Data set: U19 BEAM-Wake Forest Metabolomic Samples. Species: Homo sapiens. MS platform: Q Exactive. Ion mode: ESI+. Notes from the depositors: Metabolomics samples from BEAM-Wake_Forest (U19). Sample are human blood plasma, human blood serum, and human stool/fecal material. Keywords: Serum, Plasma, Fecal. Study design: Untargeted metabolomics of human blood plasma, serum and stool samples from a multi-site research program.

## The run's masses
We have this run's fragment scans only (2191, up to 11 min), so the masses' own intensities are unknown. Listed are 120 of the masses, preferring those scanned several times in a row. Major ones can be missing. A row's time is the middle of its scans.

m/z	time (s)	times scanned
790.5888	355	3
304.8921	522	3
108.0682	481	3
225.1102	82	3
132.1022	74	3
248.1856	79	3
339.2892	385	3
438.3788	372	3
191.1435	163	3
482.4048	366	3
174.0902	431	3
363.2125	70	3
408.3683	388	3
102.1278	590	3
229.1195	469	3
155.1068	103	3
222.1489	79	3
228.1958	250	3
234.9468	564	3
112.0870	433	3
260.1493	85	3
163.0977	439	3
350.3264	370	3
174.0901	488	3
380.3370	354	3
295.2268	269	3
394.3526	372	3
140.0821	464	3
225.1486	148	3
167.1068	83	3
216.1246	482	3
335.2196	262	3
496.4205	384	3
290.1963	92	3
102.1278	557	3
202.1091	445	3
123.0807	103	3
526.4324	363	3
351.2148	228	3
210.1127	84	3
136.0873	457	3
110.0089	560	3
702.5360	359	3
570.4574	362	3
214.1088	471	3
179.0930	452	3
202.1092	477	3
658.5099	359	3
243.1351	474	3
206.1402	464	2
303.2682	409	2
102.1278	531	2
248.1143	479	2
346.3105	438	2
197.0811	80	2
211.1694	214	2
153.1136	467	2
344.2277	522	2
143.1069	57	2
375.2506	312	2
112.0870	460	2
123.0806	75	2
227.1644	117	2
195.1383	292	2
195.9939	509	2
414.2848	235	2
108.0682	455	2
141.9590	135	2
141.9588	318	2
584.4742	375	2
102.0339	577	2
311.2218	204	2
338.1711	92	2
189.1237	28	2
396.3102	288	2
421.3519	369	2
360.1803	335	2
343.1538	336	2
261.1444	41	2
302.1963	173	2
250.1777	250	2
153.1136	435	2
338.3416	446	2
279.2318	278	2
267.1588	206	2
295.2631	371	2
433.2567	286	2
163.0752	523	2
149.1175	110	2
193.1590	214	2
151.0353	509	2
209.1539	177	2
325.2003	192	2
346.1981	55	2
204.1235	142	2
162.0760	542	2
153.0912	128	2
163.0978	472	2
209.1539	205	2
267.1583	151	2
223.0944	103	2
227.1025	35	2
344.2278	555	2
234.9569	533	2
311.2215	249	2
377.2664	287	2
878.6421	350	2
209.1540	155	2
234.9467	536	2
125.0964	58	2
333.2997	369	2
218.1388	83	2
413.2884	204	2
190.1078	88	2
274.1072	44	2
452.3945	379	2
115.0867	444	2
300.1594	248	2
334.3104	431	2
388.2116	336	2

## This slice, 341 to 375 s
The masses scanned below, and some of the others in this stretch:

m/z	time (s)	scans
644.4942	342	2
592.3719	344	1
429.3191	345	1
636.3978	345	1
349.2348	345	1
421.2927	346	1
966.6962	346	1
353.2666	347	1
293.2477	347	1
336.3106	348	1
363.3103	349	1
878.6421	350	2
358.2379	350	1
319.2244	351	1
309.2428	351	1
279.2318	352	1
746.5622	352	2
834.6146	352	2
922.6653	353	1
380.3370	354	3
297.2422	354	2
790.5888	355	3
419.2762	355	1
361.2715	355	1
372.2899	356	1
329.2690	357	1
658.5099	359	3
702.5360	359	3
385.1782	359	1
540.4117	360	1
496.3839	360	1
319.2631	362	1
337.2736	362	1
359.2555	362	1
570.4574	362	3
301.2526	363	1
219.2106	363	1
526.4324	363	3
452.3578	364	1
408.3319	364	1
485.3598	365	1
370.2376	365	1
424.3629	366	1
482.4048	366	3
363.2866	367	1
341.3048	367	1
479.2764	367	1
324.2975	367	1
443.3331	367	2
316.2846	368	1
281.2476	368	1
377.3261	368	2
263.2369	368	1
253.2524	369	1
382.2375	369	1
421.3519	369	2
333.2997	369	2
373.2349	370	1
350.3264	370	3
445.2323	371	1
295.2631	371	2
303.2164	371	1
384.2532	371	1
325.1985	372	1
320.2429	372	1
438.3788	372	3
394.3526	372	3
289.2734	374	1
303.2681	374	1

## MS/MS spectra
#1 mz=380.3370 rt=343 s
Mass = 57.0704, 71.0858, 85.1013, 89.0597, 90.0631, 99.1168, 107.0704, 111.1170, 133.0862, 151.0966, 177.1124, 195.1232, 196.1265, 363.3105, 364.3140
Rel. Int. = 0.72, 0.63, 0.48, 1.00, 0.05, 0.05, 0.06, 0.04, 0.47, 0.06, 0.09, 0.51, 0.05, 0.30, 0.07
Likely 3,6,9,12-Tetraoxatetracosan-1-ol, CCCCCCCCCCCCOCCOCCOCCOCCO or a close isomer (C20H42O5, [M+NH4]+). Class: Organooxygen compounds.
Peak formulas, by exact mass: 363.3105 = C20H43O5+ (loss of NH3); 195.1232 = C8H19O5+; 151.0966 = C6H15O4+; 111.1170 = C8H15+; 107.0704 = C4H11O3+; 99.1168 = C7H15+; 85.1013 = C6H13+; 71.0858 = C5H11+; 57.0704 = C4H9+

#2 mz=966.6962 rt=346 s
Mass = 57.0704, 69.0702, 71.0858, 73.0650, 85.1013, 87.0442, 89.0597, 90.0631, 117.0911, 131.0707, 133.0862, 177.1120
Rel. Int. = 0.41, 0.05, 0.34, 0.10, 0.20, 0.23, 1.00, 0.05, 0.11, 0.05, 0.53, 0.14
Tentatively CCCCCCCCCCCCCOCCOCCOCCOCCOCCOCCOCCOCCOCCOCCOCCOCCOCCOCCOCCOCCOCCO or a related isomer (C47H96O18, [M+NH4]+).
Peak formulas, by exact mass: 177.1120 = C8H17O4+; 133.0862 = C6H13O3+; 131.0707 = C6H11O3+; 117.0911 = C6H13O2+; 89.0597 = C4H9O2+; 87.0442 = C4H7O2+; 85.1013 = C6H13+; 73.0650 = C4H9O+; 71.0858 = C5H11+; 69.0702 = C5H9+; 57.0704 = C4H9+
Chance of each structure for C47H96O18 [M+NH4]+: CCCCCCCCCCCCCOCCOCCOCCOCCOCCOCCOCCOCCOCCOCCOCCOCCOCCOCCOCCOCCOCCO (28%); CC(C)CCCCCCCCCCOCCOCCOCCOCCOCCOCCOCCOCCOCCOCCOCCOCCOCCOCCOCCOCCOCCO (15%); none of these (57%)

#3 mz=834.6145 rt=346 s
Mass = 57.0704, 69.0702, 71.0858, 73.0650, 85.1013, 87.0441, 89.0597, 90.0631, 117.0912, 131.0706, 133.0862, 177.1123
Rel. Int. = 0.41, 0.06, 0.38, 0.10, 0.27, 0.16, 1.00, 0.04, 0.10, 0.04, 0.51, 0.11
Ion C41H88NO15+, likely [M+NH4]+ of C41H84O15; structure open. Class: Organooxygen compounds.
Peak formulas, by exact mass: 177.1123 = C8H17O4+; 133.0862 = C6H13O3+; 131.0706 = C6H11O3+; 117.0912 = C6H13O2+; 89.0597 = C4H9O2+; 87.0441 = C4H7O2+; 85.1013 = C6H13+; 73.0650 = C4H9O+; 71.0858 = C5H11+; 69.0702 = C5H9+; 57.0704 = C4H9+
Chance of each structure for C41H84O15 [M+NH4]+: CCCCCCCCCCCCCOCCOCCOCCOCCOCCOCCOCCOCCOCCOCCOCCOCCOCCOCCO (28%); CC(C)CCCCCCCCCCOCCOCCOCCOCCOCCOCCOCCOCCOCCOCCOCCOCCOCCOCCO (6%); none of these (66%)

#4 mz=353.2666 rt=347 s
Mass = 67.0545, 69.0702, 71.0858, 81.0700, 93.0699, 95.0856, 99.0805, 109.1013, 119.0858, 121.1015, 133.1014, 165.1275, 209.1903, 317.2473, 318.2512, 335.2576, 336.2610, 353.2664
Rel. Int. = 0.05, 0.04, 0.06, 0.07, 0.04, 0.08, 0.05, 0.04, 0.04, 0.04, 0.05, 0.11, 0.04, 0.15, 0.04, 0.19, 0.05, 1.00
Ion C19H38NaO4+, likely [M+Na]+ of C19H38O4; structure open. Class: Fatty Acyls. This ion alone may not settle the call.
Peak formulas, by exact mass: 353.2664 = precursor; 209.1903 = C14H25O+; 165.1275 = C11H17O+; 133.1014 = C10H13+; 121.1015 = C9H13+; 119.0858 = C9H11+; 109.1013 = C8H13+; 99.0805 = C6H11O+; 95.0856 = C7H11+; 93.0699 = C7H9+; 81.0700 = C6H9+; 71.0858 = C5H11+; 69.0702 = C5H9+; 67.0545 = C5H7+

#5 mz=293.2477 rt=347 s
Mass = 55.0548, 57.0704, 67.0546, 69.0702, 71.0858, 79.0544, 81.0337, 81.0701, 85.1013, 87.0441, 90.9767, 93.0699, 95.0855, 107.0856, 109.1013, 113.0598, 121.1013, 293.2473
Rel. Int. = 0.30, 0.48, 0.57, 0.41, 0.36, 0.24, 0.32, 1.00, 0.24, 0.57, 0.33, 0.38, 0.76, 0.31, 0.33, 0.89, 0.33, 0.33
Ion formula C19H33O2+; adduct and structure open.
Peak formulas, by exact mass: 293.2473 = precursor; 121.1013 = C9H13+; 113.0598 = C6H9O2+; 109.1013 = C8H13+; 107.0856 = C8H11+; 95.0855 = C7H11+; 93.0699 = C7H9+; 87.0441 = C4H7O2+; 85.1013 = C6H13+; 81.0701 = C6H9+; 81.0337 = C5H5O+; 79.0544 = C6H7+; 71.0858 = C5H11+; 69.0702 = C5H9+; 67.0546 = C5H7+; 57.0704 = C4H9+; 55.0548 = C4H7+
Chance of each structure for C19H32O2 [M+H]+: 1-hydroxynonadeca-2,5,10-trien-4-one, CCCCCCCCC=CCCCC=CC(=O)C=CCO (8%); none of these (92%)

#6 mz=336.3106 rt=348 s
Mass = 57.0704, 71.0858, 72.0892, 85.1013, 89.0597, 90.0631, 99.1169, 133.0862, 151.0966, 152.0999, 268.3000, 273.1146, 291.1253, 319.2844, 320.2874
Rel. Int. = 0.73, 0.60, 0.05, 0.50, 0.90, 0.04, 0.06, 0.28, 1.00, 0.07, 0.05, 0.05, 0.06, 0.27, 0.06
Likely Triethylene Glycol Monododecyl Ether, CCCCCCCCCCCCOCCOCCOCCO or a close isomer (C18H38O4, [M+NH4]+). Class: Organooxygen compounds.
Peak formulas, by exact mass: 319.2844 = C18H39O4+ (loss of NH3); 151.0966 = C6H15O4+; 99.1169 = C7H15+; 85.1013 = C6H13+; 71.0858 = C5H11+; 57.0704 = C4H9+

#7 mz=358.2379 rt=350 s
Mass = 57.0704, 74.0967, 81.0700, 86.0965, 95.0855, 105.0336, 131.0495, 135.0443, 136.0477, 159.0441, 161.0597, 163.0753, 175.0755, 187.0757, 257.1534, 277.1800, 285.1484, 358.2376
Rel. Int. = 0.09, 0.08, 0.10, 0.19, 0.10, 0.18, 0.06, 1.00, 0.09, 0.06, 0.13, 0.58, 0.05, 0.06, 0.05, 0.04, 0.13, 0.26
Tentatively CC(C)CNC(=O)C=CCCCCCCC=Cc1ccc2c(c1)OCO2 or a related isomer (C22H31NO3, [M+H]+). Class: Benzodioxoles.
Peak formulas, by exact mass: 358.2376 = precursor; 285.1484 = C18H21O3+ (loss of C4H11N); 277.1800 = C17H25O3+ (loss of C5H7N); 257.1534 = C17H21O2+; 187.0757 = C12H11O2+; 175.0755 = C11H11O2+; 163.0753 = C10H11O2+; 161.0597 = C10H9O2+; 159.0441 = C10H7O2+; 135.0443 = C8H7O2+; 131.0495 = C9H7O+; 105.0336 = C7H5O+; 95.0855 = C7H11+; 86.0965 = C5H12N+; 81.0700 = C6H9+; 74.0967 = C4H12N+; 57.0704 = C4H9+
Chance of each structure for C22H31NO3 [M+H]+: CC(C)CNC(=O)C=CCCCCCCC=Cc1ccc2c(c1)OCO2 (16%); none of these (84%)

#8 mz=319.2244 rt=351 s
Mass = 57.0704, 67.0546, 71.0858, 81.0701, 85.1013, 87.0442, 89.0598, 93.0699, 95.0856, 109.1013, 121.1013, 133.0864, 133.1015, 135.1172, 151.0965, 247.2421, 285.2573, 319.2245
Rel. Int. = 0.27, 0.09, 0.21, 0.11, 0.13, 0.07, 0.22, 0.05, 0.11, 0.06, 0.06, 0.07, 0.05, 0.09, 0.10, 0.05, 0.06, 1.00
Ion C18H32NaO3+, likely [M+Na]+ of C18H32O3; structure open.
Peak formulas, by exact mass: 319.2245 = precursor; 135.1172 = C10H15+; 133.1015 = C10H13+; 121.1013 = C9H13+; 109.1013 = C8H13+; 95.0856 = C7H11+; 93.0699 = C7H9+; 87.0442 = C4H7O2+; 85.1013 = C6H13+; 81.0701 = C6H9+; 71.0858 = C5H11+; 67.0546 = C5H7+; 57.0704 = C4H9+

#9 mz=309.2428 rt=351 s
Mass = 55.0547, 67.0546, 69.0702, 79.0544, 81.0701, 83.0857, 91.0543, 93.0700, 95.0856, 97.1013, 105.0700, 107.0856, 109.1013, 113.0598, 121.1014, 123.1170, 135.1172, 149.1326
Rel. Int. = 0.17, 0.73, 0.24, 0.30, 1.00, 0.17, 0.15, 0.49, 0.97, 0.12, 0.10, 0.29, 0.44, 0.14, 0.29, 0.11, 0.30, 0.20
Level 3: related to the [M+H]+ ion of Avocadyne Acetate, C#CCCCCCCCCCCCC(O)CC(O)COC(C)=O, with -H2O (-18.0106 Da). That gives C19H33O3+. Most simply water lost: an anhydro form, or an in-source dehydration ion of the same compound, position undetermined.
Peak formulas, by exact mass: 149.1326 = C11H17+; 135.1172 = C10H15+; 123.1170 = C9H15+; 121.1014 = C9H13+; 109.1013 = C8H13+; 107.0856 = C8H11+; 105.0700 = C8H9+; 97.1013 = C7H13+; 95.0856 = C7H11+; 93.0700 = C7H9+; 91.0543 = C7H7+; 83.0857 = C6H11+; 81.0701 = C6H9+; 79.0544 = C6H7+; 69.0702 = C5H9+; 67.0546 = C5H7+; 55.0547 = C4H7+

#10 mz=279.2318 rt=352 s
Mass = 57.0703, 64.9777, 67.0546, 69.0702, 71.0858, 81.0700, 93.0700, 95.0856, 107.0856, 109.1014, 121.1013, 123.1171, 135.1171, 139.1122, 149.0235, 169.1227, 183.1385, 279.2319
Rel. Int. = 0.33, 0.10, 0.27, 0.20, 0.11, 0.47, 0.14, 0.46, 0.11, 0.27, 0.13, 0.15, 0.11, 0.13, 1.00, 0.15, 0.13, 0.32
Ion formula C18H31O2+; adduct and structure open. Class: Fatty Acyls.
Peak formulas, by exact mass: 279.2319 = precursor; 183.1385 = C11H19O2+ (loss of C7H12); 169.1227 = C10H17O2+; 139.1122 = C9H15O+; 135.1171 = C10H15+; 123.1171 = C9H15+; 121.1013 = C9H13+; 109.1014 = C8H13+; 107.0856 = C8H11+; 95.0856 = C7H11+; 93.0700 = C7H9+; 81.0700 = C6H9+; 71.0858 = C5H11+; 69.0702 = C5H9+; 67.0546 = C5H7+; 57.0703 = C4H9+

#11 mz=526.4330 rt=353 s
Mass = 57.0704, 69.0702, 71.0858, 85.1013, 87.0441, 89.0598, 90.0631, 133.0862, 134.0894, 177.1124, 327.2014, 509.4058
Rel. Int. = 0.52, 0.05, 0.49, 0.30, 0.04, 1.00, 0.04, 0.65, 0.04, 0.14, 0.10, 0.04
Tentatively CCCCCCCCCCCCCOCCOCCOCCOCCOCCOCCOCCO or a related isomer (C27H56O8, [M+NH4]+). Class: Organooxygen compounds.
Peak formulas, by exact mass: 509.4058 = C27H57O8+ (loss of NH3); 327.2014 = C14H31O8+; 87.0441 = C4H7O2+; 85.1013 = C6H13+; 71.0858 = C5H11+; 69.0702 = C5H9+; 57.0704 = C4H9+

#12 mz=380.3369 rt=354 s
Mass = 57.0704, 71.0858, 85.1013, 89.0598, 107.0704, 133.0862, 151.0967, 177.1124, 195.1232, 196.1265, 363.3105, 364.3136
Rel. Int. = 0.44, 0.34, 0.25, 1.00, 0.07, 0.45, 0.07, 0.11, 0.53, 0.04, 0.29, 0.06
Likely 3,6,9,12-Tetraoxatetracosan-1-ol, CCCCCCCCCCCCOCCOCCOCCOCCO or a close isomer (C20H42O5, [M+NH4]+).
Peak formulas, by exact mass: 363.3105 = C20H43O5+ (loss of NH3); 195.1232 = C8H19O5+; 151.0967 = C6H15O4+; 107.0704 = C4H11O3+; 85.1013 = C6H13+; 71.0858 = C5H11+; 57.0704 = C4H9+

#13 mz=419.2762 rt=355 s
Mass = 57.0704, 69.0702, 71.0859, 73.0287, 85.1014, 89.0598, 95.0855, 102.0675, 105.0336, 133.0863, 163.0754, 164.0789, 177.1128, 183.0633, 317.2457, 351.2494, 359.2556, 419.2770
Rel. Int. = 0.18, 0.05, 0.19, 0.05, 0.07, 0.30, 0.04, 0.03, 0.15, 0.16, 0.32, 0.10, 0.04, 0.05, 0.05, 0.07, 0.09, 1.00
Ion C23H40NaO5+, likely [M+Na]+ of C23H40O5; structure open. This ion alone may not settle the call.
Peak formulas, by exact mass: 419.2770 = precursor; 359.2556 = C21H36NaO3+ (loss of C2H4O2); 317.2457 = C19H34NaO2+; 183.0633 = C7H12NaO4+; 163.0754 = C10H11O2+; 105.0336 = C7H5O+; 95.0855 = C7H11+; 85.1014 = C6H13+; 73.0287 = C3H5O2+; 71.0859 = C5H11+; 69.0702 = C5H9+; 57.0704 = C4H9+

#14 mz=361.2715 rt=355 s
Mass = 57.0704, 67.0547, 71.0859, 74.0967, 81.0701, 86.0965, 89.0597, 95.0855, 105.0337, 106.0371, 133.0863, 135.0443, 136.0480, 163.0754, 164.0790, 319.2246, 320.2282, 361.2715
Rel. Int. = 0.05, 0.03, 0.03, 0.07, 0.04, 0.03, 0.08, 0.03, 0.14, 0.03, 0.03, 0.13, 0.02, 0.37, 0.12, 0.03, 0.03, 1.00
Low-mass fragments fit 133.0863 C6H13O3+, 95.0855 C7H11+, 89.0597 C4H9O2+, 86.0965 C5H12N+, 81.0701 C6H9+, 74.0967 C4H12N+, 71.0859 C5H11+, 67.0547 C5H7+, 57.0704 C4H9+.

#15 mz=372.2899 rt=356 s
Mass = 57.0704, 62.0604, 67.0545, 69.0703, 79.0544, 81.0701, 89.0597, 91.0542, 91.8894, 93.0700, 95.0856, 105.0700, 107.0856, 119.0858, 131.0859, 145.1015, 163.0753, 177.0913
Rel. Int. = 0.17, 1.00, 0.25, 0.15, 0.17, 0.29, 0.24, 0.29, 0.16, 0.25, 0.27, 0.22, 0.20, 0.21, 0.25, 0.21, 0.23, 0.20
Level 3: NAE 22:6 | C24H37NO2 | [M+H]+. The chain is known only by its carbons and double bonds.
Peak formulas, by exact mass: 177.0913 = C11H13O2+; 163.0753 = C10H11O2+; 145.1015 = C11H13+; 131.0859 = C10H11+; 119.0858 = C9H11+; 107.0856 = C8H11+; 105.0700 = C8H9+; 95.0856 = C7H11+; 93.0700 = C7H9+; 91.0542 = C7H7+; 81.0701 = C6H9+; 79.0544 = C6H7+; 69.0703 = C5H9+; 67.0545 = C5H7+; 62.0604 = C2H8NO+; 57.0704 = C4H9+

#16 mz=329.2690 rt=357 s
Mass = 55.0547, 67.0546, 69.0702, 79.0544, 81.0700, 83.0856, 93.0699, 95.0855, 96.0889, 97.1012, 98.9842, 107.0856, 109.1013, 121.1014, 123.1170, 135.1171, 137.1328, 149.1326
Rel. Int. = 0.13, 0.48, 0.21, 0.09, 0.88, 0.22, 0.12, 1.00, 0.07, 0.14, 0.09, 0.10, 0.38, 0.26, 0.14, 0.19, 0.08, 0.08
Ion C19H37O4+, likely [M+H]+ of C19H36O4; structure open. Class: Fatty Acyls.
Peak formulas, by exact mass: 149.1326 = C11H17+; 137.1328 = C10H17+; 135.1171 = C10H15+; 123.1170 = C9H15+; 121.1014 = C9H13+; 109.1013 = C8H13+; 107.0856 = C8H11+; 97.1012 = C7H13+; 95.0855 = C7H11+; 93.0699 = C7H9+; 83.0856 = C6H11+; 81.0700 = C6H9+; 79.0544 = C6H7+; 69.0702 = C5H9+; 67.0546 = C5H7+; 55.0547 = C4H7+

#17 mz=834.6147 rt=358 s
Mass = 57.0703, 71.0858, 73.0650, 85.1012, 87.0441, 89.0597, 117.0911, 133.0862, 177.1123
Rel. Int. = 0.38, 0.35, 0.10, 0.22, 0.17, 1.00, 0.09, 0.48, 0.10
Ion C41H88NO15+, likely [M+NH4]+ of C41H84O15; structure open.
Peak formulas, by exact mass: 177.1123 = C8H17O4+; 133.0862 = C6H13O3+; 117.0911 = C6H13O2+; 89.0597 = C4H9O2+; 87.0441 = C4H7O2+; 85.1012 = C6H13+; 73.0650 = C4H9O+; 71.0858 = C5H11+; 57.0703 = C4H9+
Chance of each structure for C41H84O15 [M+NH4]+: CCCCCCCCCCCCCOCCOCCOCCOCCOCCOCCOCCOCCOCCOCCOCCOCCOCCOCCO (28%); CC(C)CCCCCCCCCCOCCOCCOCCOCCOCCOCCOCCOCCOCCOCCOCCOCCOCCOCCO (6%); none of these (66%)

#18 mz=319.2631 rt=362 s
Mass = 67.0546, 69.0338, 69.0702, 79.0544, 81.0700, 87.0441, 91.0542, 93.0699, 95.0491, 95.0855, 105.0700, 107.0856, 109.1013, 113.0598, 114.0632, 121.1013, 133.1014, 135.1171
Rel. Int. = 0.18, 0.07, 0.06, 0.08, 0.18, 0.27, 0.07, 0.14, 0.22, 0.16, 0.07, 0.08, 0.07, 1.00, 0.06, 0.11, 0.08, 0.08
Ion formula C21H35O2+; adduct and structure open.
Peak formulas, by exact mass: 135.1171 = C10H15+; 133.1014 = C10H13+; 121.1013 = C9H13+; 113.0598 = C6H9O2+; 109.1013 = C8H13+; 107.0856 = C8H11+; 105.0700 = C8H9+; 95.0855 = C7H11+; 95.0491 = C6H7O+; 93.0699 = C7H9+; 91.0542 = C7H7+; 87.0441 = C4H7O2+; 81.0700 = C6H9+; 79.0544 = C6H7+; 69.0702 = C5H9+; 69.0338 = C4H5O+; 67.0546 = C5H7+

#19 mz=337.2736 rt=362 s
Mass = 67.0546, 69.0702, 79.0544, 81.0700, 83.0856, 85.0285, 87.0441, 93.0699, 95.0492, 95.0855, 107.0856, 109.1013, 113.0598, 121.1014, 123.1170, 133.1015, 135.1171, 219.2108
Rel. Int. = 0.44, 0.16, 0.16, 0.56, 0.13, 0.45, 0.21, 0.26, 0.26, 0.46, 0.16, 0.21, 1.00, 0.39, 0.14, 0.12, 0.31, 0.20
Ion formula C21H37O3+; adduct and structure open.
Peak formulas, by exact mass: 219.2108 = C16H27+; 135.1171 = C10H15+; 133.1015 = C10H13+; 123.1170 = C9H15+; 121.1014 = C9H13+; 113.0598 = C6H9O2+; 109.1013 = C8H13+; 107.0856 = C8H11+; 95.0855 = C7H11+; 95.0492 = C6H7O+; 93.0699 = C7H9+; 87.0441 = C4H7O2+; 85.0285 = C4H5O2+; 83.0856 = C6H11+; 81.0700 = C6H9+; 79.0544 = C6H7+; 69.0702 = C5H9+; 67.0546 = C5H7+

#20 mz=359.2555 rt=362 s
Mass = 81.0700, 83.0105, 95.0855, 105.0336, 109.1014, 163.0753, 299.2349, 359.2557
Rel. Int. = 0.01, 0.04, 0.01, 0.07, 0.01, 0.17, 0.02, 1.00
Ion formula C21H36NaO3+; adduct and structure open. This ion alone may not settle the call.
Peak formulas, by exact mass: 359.2557 = precursor; 299.2349 = C19H32NaO+ (loss of C2H4O2); 163.0753 = C10H11O2+; 109.1014 = C8H13+; 105.0336 = C7H5O+; 95.0855 = C7H11+; 83.0105 = C2H4NaO2+; 81.0700 = C6H9+

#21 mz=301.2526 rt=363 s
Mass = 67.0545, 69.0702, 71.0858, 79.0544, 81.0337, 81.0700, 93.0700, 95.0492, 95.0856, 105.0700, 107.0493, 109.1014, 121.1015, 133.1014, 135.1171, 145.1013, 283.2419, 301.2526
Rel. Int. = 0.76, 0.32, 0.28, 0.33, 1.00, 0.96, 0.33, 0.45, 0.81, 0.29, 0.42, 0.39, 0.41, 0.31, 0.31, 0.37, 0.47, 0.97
Ion formula C21H33O+; adduct and structure open.
Peak formulas, by exact mass: 301.2526 = precursor; 283.2419 = C21H31+ (loss of H2O); 145.1013 = C11H13+; 135.1171 = C10H15+; 133.1014 = C10H13+; 121.1015 = C9H13+; 109.1014 = C8H13+; 107.0493 = C7H7O+; 105.0700 = C8H9+; 95.0856 = C7H11+; 95.0492 = C6H7O+; 93.0700 = C7H9+; 81.0700 = C6H9+; 81.0337 = C5H5O+; 79.0544 = C6H7+; 71.0858 = C5H11+; 69.0702 = C5H9+; 67.0545 = C5H7+
Chance of each structure: 2-[(1E,8Z,11Z)-heptadeca-1,8,11-trienyl]furan, CCCCCC=CCC=CCCCCCC=Cc1ccco1 as [M+H]+ (44%); 1,4-Epoxy-16-hydroxyheneicos-1,3,12,14-tetraene, CCCCCC(O)C=CC=CCCCCCCCc1ccco1 as [M+H-H2O]+ (9%); none of these (47%)

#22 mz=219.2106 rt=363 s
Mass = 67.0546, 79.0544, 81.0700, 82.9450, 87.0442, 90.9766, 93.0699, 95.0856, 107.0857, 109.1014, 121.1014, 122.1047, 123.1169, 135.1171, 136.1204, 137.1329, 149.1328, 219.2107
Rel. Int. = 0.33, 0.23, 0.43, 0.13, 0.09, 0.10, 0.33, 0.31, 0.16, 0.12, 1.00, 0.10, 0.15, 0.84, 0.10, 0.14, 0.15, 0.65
Ion formula C16H27+; adduct and structure open.
Peak formulas, by exact mass: 219.2107 = precursor; 149.1328 = C11H17+ (loss of C5H10); 137.1329 = C10H17+ (loss of C6H10); 135.1171 = C10H15+ (loss of C6H12); 123.1169 = C9H15+ (loss of C7H12); 121.1014 = C9H13+ (loss of C7H14); 109.1014 = C8H13+; 107.0857 = C8H11+; 95.0856 = C7H11+; 93.0699 = C7H9+; 81.0700 = C6H9+; 79.0544 = C6H7+; 67.0546 = C5H7+

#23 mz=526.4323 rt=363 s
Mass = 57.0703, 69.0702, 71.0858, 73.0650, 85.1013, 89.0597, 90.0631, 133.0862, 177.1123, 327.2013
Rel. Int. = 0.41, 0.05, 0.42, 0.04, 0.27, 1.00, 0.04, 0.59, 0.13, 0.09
Tentatively CCCCCCCCCCCCCOCCOCCOCCOCCOCCOCCOCCO or a related isomer (C27H56O8, [M+NH4]+). Class: Organooxygen compounds.
Peak formulas, by exact mass: 327.2013 = C14H31O8+; 85.1013 = C6H13+; 73.0650 = C4H9O+; 71.0858 = C5H11+; 69.0702 = C5H9+; 57.0703 = C4H9+

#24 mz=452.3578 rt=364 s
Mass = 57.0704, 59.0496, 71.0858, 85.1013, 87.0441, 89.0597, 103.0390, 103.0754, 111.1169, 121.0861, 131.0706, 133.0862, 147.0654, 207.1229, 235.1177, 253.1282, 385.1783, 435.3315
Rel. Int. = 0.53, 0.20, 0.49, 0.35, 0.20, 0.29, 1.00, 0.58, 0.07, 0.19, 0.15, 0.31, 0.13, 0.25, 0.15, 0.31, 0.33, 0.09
Ion C23H50NO7+, likely [M+NH4]+ of C23H46O7; structure open. Class: Carboxylic acids and derivatives.
Peak formulas, by exact mass: 435.3315 = C23H47O7+ (loss of NH3); 253.1282 = C10H21O7+; 235.1177 = C10H19O6+; 207.1229 = C9H19O5+; 147.0654 = C6H11O4+; 133.0862 = C6H13O3+; 131.0706 = C6H11O3+; 121.0861 = C5H13O3+; 111.1169 = C8H15+; 103.0754 = C5H11O2+; 103.0390 = C4H7O3+; 89.0597 = C4H9O2+; 87.0441 = C4H7O2+; 85.1013 = C6H13+; 71.0858 = C5H11+; 59.0496 = C3H7O+; 57.0704 = C4H9+

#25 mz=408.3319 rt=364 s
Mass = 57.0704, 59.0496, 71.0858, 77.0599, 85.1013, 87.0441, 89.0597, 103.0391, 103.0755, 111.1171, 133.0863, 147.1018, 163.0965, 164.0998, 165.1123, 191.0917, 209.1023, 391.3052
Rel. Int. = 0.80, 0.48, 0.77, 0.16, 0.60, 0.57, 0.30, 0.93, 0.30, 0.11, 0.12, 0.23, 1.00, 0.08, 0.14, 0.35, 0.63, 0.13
Ion C21H46NO6+, likely [M+NH4]+ of C21H42O6; structure open. Class: Carboxylic acids and derivatives.
Peak formulas, by exact mass: 391.3052 = C21H43O6+ (loss of NH3); 209.1023 = C8H17O6+; 191.0917 = C8H15O5+; 165.1123 = C7H17O4+; 163.0965 = C7H15O4+; 147.1018 = C7H15O3+; 111.1171 = C8H15+; 103.0755 = C5H11O2+; 103.0391 = C4H7O3+; 87.0441 = C4H7O2+; 85.1013 = C6H13+; 77.0599 = C3H9O2+; 71.0858 = C5H11+; 59.0496 = C3H7O+; 57.0704 = C4H9+

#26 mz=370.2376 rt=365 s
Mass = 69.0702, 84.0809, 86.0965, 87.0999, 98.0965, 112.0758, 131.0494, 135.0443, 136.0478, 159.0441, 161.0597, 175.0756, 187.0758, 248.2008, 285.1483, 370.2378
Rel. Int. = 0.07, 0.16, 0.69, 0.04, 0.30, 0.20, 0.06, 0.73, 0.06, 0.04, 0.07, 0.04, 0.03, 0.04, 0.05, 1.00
Level 3: related to the [M+H]+ ion of piperettine, O=C(CCCCC=Cc1ccc2c(c1)OCO2)N1CCCCC1, with +C4H6 (+54.0470 Da). So [M+H]+ of C23H31NO3. The formula is firmer than the structure.
Peak formulas, by exact mass: 370.2378 = precursor; 285.1483 = C18H21O3+ (loss of C5H11N); 248.2008 = C16H26NO+; 187.0758 = C12H11O2+; 135.0443 = C8H7O2+; 112.0758 = C6H10NO+; 98.0965 = C6H12N+; 86.0965 = C5H12N+; 84.0809 = C5H10N+

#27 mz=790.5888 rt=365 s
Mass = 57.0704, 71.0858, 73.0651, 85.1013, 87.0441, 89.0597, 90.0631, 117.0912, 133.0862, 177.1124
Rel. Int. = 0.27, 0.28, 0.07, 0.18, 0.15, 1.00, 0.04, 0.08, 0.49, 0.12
Ion C39H84NO14+, likely [M+NH4]+ of C39H80O14; structure open.
Peak formulas, by exact mass: 177.1124 = C8H17O4+; 133.0862 = C6H13O3+; 117.0912 = C6H13O2+; 89.0597 = C4H9O2+; 87.0441 = C4H7O2+; 85.1013 = C6H13+; 73.0651 = C4H9O+; 71.0858 = C5H11+; 57.0704 = C4H9+
Chance of each structure for C39H80O14 [M+NH4]+: CCCCCCCCCCCCCOCCOCCOCCOCCOCCOCCOCCOCCOCCOCCOCCOCCOCCO (26%); CC(C)CCCCCCCCCCOCCOCCOCCOCCOCCOCCOCCOCCOCCOCCOCCOCCOCCO (5%); none of these (69%)

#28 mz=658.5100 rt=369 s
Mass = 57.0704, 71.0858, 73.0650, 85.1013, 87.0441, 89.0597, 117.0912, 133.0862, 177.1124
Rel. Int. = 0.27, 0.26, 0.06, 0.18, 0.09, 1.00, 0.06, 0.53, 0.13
Tentatively C13-Alcohol-10-ethoxylate, CCCCCCCCCCCCCOCCOCCOCCOCCOCCOCCOCCOCCOCCOCCO or a related isomer (C33H68O11, [M+NH4]+). Class: Organooxygen compounds.
Peak formulas, by exact mass: 177.1124 = C8H17O4+; 133.0862 = C6H13O3+; 117.0912 = C6H13O2+; 89.0597 = C4H9O2+; 87.0441 = C4H7O2+; 85.1013 = C6H13+; 73.0650 = C4H9O+; 71.0858 = C5H11+; 57.0704 = C4H9+
Chance of each structure for C33H68O11 [M+NH4]+: C13-Alcohol-10-ethoxylate, CCCCCCCCCCCCCOCCOCCOCCOCCOCCOCCOCCOCCOCCOCCO (38%); CC(C)CCCCCCCCCCOCCOCCOCCOCCOCCOCCOCCOCCOCCOCCO (4%); none of these (58%)

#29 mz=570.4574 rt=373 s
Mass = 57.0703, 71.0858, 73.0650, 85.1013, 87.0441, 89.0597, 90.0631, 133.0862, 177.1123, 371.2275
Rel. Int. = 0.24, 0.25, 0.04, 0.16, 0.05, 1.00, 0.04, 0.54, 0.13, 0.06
Tentatively CCCCCCCCCCCCCOCCOCCOCCOCCOCCOCCOCCOCCO or a related isomer (C29H60O9, [M+NH4]+). Class: Organooxygen compounds.
Peak formulas, by exact mass: 371.2275 = C16H35O9+; 177.1123 = C8H17O4+; 133.0862 = C6H13O3+; 89.0597 = C4H9O2+; 87.0441 = C4H7O2+; 85.1013 = C6H13+; 73.0650 = C4H9O+; 71.0858 = C5H11+; 57.0703 = C4H9+
Chance of each structure for C29H60O9 [M+NH4]+: CCCCCCCCCCCCCOCCOCCOCCOCCOCCOCCOCCOCCO (41%); CC(C)CCCCCCCCCCOCCOCCOCCOCCOCCOCCOCCOCCO (10%); none of these (49%)

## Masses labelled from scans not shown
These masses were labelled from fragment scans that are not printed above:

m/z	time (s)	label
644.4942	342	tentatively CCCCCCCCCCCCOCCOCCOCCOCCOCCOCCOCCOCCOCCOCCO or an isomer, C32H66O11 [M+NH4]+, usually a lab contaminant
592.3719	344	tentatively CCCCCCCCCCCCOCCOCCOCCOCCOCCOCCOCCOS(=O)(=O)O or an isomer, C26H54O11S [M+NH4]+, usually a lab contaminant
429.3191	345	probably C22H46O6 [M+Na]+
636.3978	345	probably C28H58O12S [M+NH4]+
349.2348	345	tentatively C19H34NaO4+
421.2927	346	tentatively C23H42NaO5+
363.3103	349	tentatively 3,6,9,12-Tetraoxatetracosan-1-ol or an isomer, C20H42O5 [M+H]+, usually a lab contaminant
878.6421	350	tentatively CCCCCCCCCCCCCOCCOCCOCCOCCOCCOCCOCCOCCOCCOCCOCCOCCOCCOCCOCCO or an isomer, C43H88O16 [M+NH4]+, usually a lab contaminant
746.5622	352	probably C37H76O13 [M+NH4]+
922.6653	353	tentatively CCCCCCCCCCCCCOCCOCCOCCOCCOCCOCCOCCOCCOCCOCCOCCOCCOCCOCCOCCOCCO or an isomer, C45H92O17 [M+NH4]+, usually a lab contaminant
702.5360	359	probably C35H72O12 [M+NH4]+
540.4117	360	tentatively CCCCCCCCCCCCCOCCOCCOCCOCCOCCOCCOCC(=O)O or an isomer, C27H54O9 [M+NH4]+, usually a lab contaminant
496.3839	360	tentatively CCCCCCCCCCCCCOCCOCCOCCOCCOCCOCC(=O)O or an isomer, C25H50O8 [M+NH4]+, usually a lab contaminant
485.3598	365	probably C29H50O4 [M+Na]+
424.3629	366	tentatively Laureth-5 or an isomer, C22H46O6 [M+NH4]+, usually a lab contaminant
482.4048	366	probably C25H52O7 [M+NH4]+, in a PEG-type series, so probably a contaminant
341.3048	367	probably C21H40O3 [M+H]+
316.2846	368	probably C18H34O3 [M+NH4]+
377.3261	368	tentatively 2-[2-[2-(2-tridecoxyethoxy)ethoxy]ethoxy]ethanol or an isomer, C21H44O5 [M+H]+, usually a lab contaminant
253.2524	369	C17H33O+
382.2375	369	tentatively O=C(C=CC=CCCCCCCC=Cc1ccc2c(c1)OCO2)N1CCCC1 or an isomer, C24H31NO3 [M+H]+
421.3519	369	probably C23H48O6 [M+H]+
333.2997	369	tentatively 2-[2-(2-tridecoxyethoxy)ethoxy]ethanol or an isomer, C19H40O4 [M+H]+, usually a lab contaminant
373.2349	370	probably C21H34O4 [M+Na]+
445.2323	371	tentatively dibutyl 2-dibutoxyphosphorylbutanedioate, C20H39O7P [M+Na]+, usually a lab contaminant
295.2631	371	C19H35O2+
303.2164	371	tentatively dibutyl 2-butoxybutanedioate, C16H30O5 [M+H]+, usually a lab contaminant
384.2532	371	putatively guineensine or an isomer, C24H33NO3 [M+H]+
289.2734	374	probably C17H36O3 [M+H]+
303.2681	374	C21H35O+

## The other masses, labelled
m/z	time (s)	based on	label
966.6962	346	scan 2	tentatively CCCCCCCCCCCCCOCCOCCOCCOCCOCCOCCOCCOCCOCCOCCOCCOCCOCCOCCOCCOCCOCCO or an isomer, C47H96O18 [M+NH4]+, usually a lab contaminant
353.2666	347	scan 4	probably C19H38O4 [M+Na]+
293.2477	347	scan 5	C19H33O2+
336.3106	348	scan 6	likely Triethylene Glycol Monododecyl Ether or an isomer, C18H38O4 [M+NH4]+, usually a lab contaminant
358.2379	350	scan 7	tentatively CC(C)CNC(=O)C=CCCCCCCC=Cc1ccc2c(c1)OCO2 or an isomer, C22H31NO3 [M+H]+
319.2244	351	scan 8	probably C18H32O3 [M+Na]+
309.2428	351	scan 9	C19H33O3+
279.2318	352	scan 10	C18H31O2+
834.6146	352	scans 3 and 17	probably C41H84O15 [M+NH4]+
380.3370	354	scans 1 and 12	likely 3,6,9,12-Tetraoxatetracosan-1-ol or an isomer, C20H42O5 [M+NH4]+, usually a lab contaminant
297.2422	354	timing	probably [M+H]+ of the molecule that gives 319.2244 (C18H32O3)
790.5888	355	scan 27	probably C39H80O14 [M+NH4]+
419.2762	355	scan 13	probably C23H40O5 [M+Na]+
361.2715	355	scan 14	unassigned
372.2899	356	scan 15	NAE 22:6, C24H37NO2 [M+H]+
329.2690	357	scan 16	probably C19H36O4 [M+H]+
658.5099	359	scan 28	tentatively C13-Alcohol-10-ethoxylate or an isomer, C33H68O11 [M+NH4]+, usually a lab contaminant
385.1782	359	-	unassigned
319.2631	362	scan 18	C21H35O2+
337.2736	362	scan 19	C21H37O3+
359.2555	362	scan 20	probably C21H36NaO3+
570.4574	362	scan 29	tentatively CCCCCCCCCCCCCOCCOCCOCCOCCOCCOCCOCCOCCO or an isomer, C29H60O9 [M+NH4]+, usually a lab contaminant
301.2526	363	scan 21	C21H33O+
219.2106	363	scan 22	C16H27+
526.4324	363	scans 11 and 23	tentatively CCCCCCCCCCCCCOCCOCCOCCOCCOCCOCCOCCO or an isomer, C27H56O8 [M+NH4]+, usually a lab contaminant
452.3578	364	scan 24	probably C23H46O7 [M+NH4]+, in a PEG-type series, so probably a contaminant
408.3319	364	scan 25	probably C21H42O6 [M+NH4]+, in a PEG-type series, so probably a contaminant
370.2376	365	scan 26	probably C23H31NO3 [M+H]+
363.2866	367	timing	probably [M+Na]+ of the molecule that gives 341.3048 (C21H40O3)
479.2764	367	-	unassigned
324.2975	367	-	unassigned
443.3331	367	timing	probably [M+Na]+ of the molecule that gives 421.3519 (C23H48O6)
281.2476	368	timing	probably [M+H-H2O]+ of the molecule that gives 316.2846 (C18H34O3)
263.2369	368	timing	probably [M+H-2H2O]+ of the molecule that gives 316.2846 (C18H34O3)
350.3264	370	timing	probably [M+NH4]+ of the molecule that gives 333.2997 (tentatively 2-[2-(2-tridecoxyethoxy)ethoxy]ethanol or an isomer), usually a lab contaminant
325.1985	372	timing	probably [M+Na]+ of the molecule that gives 303.2164 (tentatively dibutyl 2-butoxybutanedioate), usually a lab contaminant
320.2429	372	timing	probably [M+NH4]+ of the molecule that gives 303.2164 (tentatively dibutyl 2-butoxybutanedioate), usually a lab contaminant
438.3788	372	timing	probably [M+NH4]+ of the molecule that gives 421.3519 (C23H48O6)
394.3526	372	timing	probably [M+NH4]+ of the molecule that gives 377.3261 (C21H44O5), usually a lab contaminant

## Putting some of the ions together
- At 351 s, 2 masses probably come from one molecule, C18H32O3: 319.2244 [M+Na]+ and 297.2422 [M+H]+.
- At 367 s, 2 masses probably come from one molecule, C21H40O3: 341.3048 [M+H]+ and 363.2866 [M+Na]+.
- At 368 s, 3 masses probably come from one molecule, C18H34O3: 316.2846 [M+NH4]+, 281.2476 [M+H-H2O]+ and 263.2369 [M+H-2H2O]+.
- At 368 s, 2 masses probably come from one molecule, tentatively 2-[2-[2-(2-tridecoxyethoxy)ethoxy]ethoxy]ethanol or an isomer (C21H44O5), usually a lab contaminant: 377.3261 [M+H]+ and 394.3526 [M+NH4]+.
- At 369 s, 3 masses probably come from one molecule, C23H48O6: 421.3519 [M+H]+, 443.3331 [M+Na]+ and 438.3788 [M+NH4]+.
- At 369 s, 2 masses probably come from one molecule, tentatively 2-[2-(2-tridecoxyethoxy)ethoxy]ethanol or an isomer (C19H40O4), usually a lab contaminant: 333.2997 [M+H]+ and 350.3264 [M+NH4]+.
- At 371 s, 3 masses probably come from one molecule, tentatively dibutyl 2-butoxybutanedioate (C16H30O5), usually a lab contaminant: 303.2164 [M+H]+, 325.1985 [M+Na]+ and 320.2429 [M+NH4]+.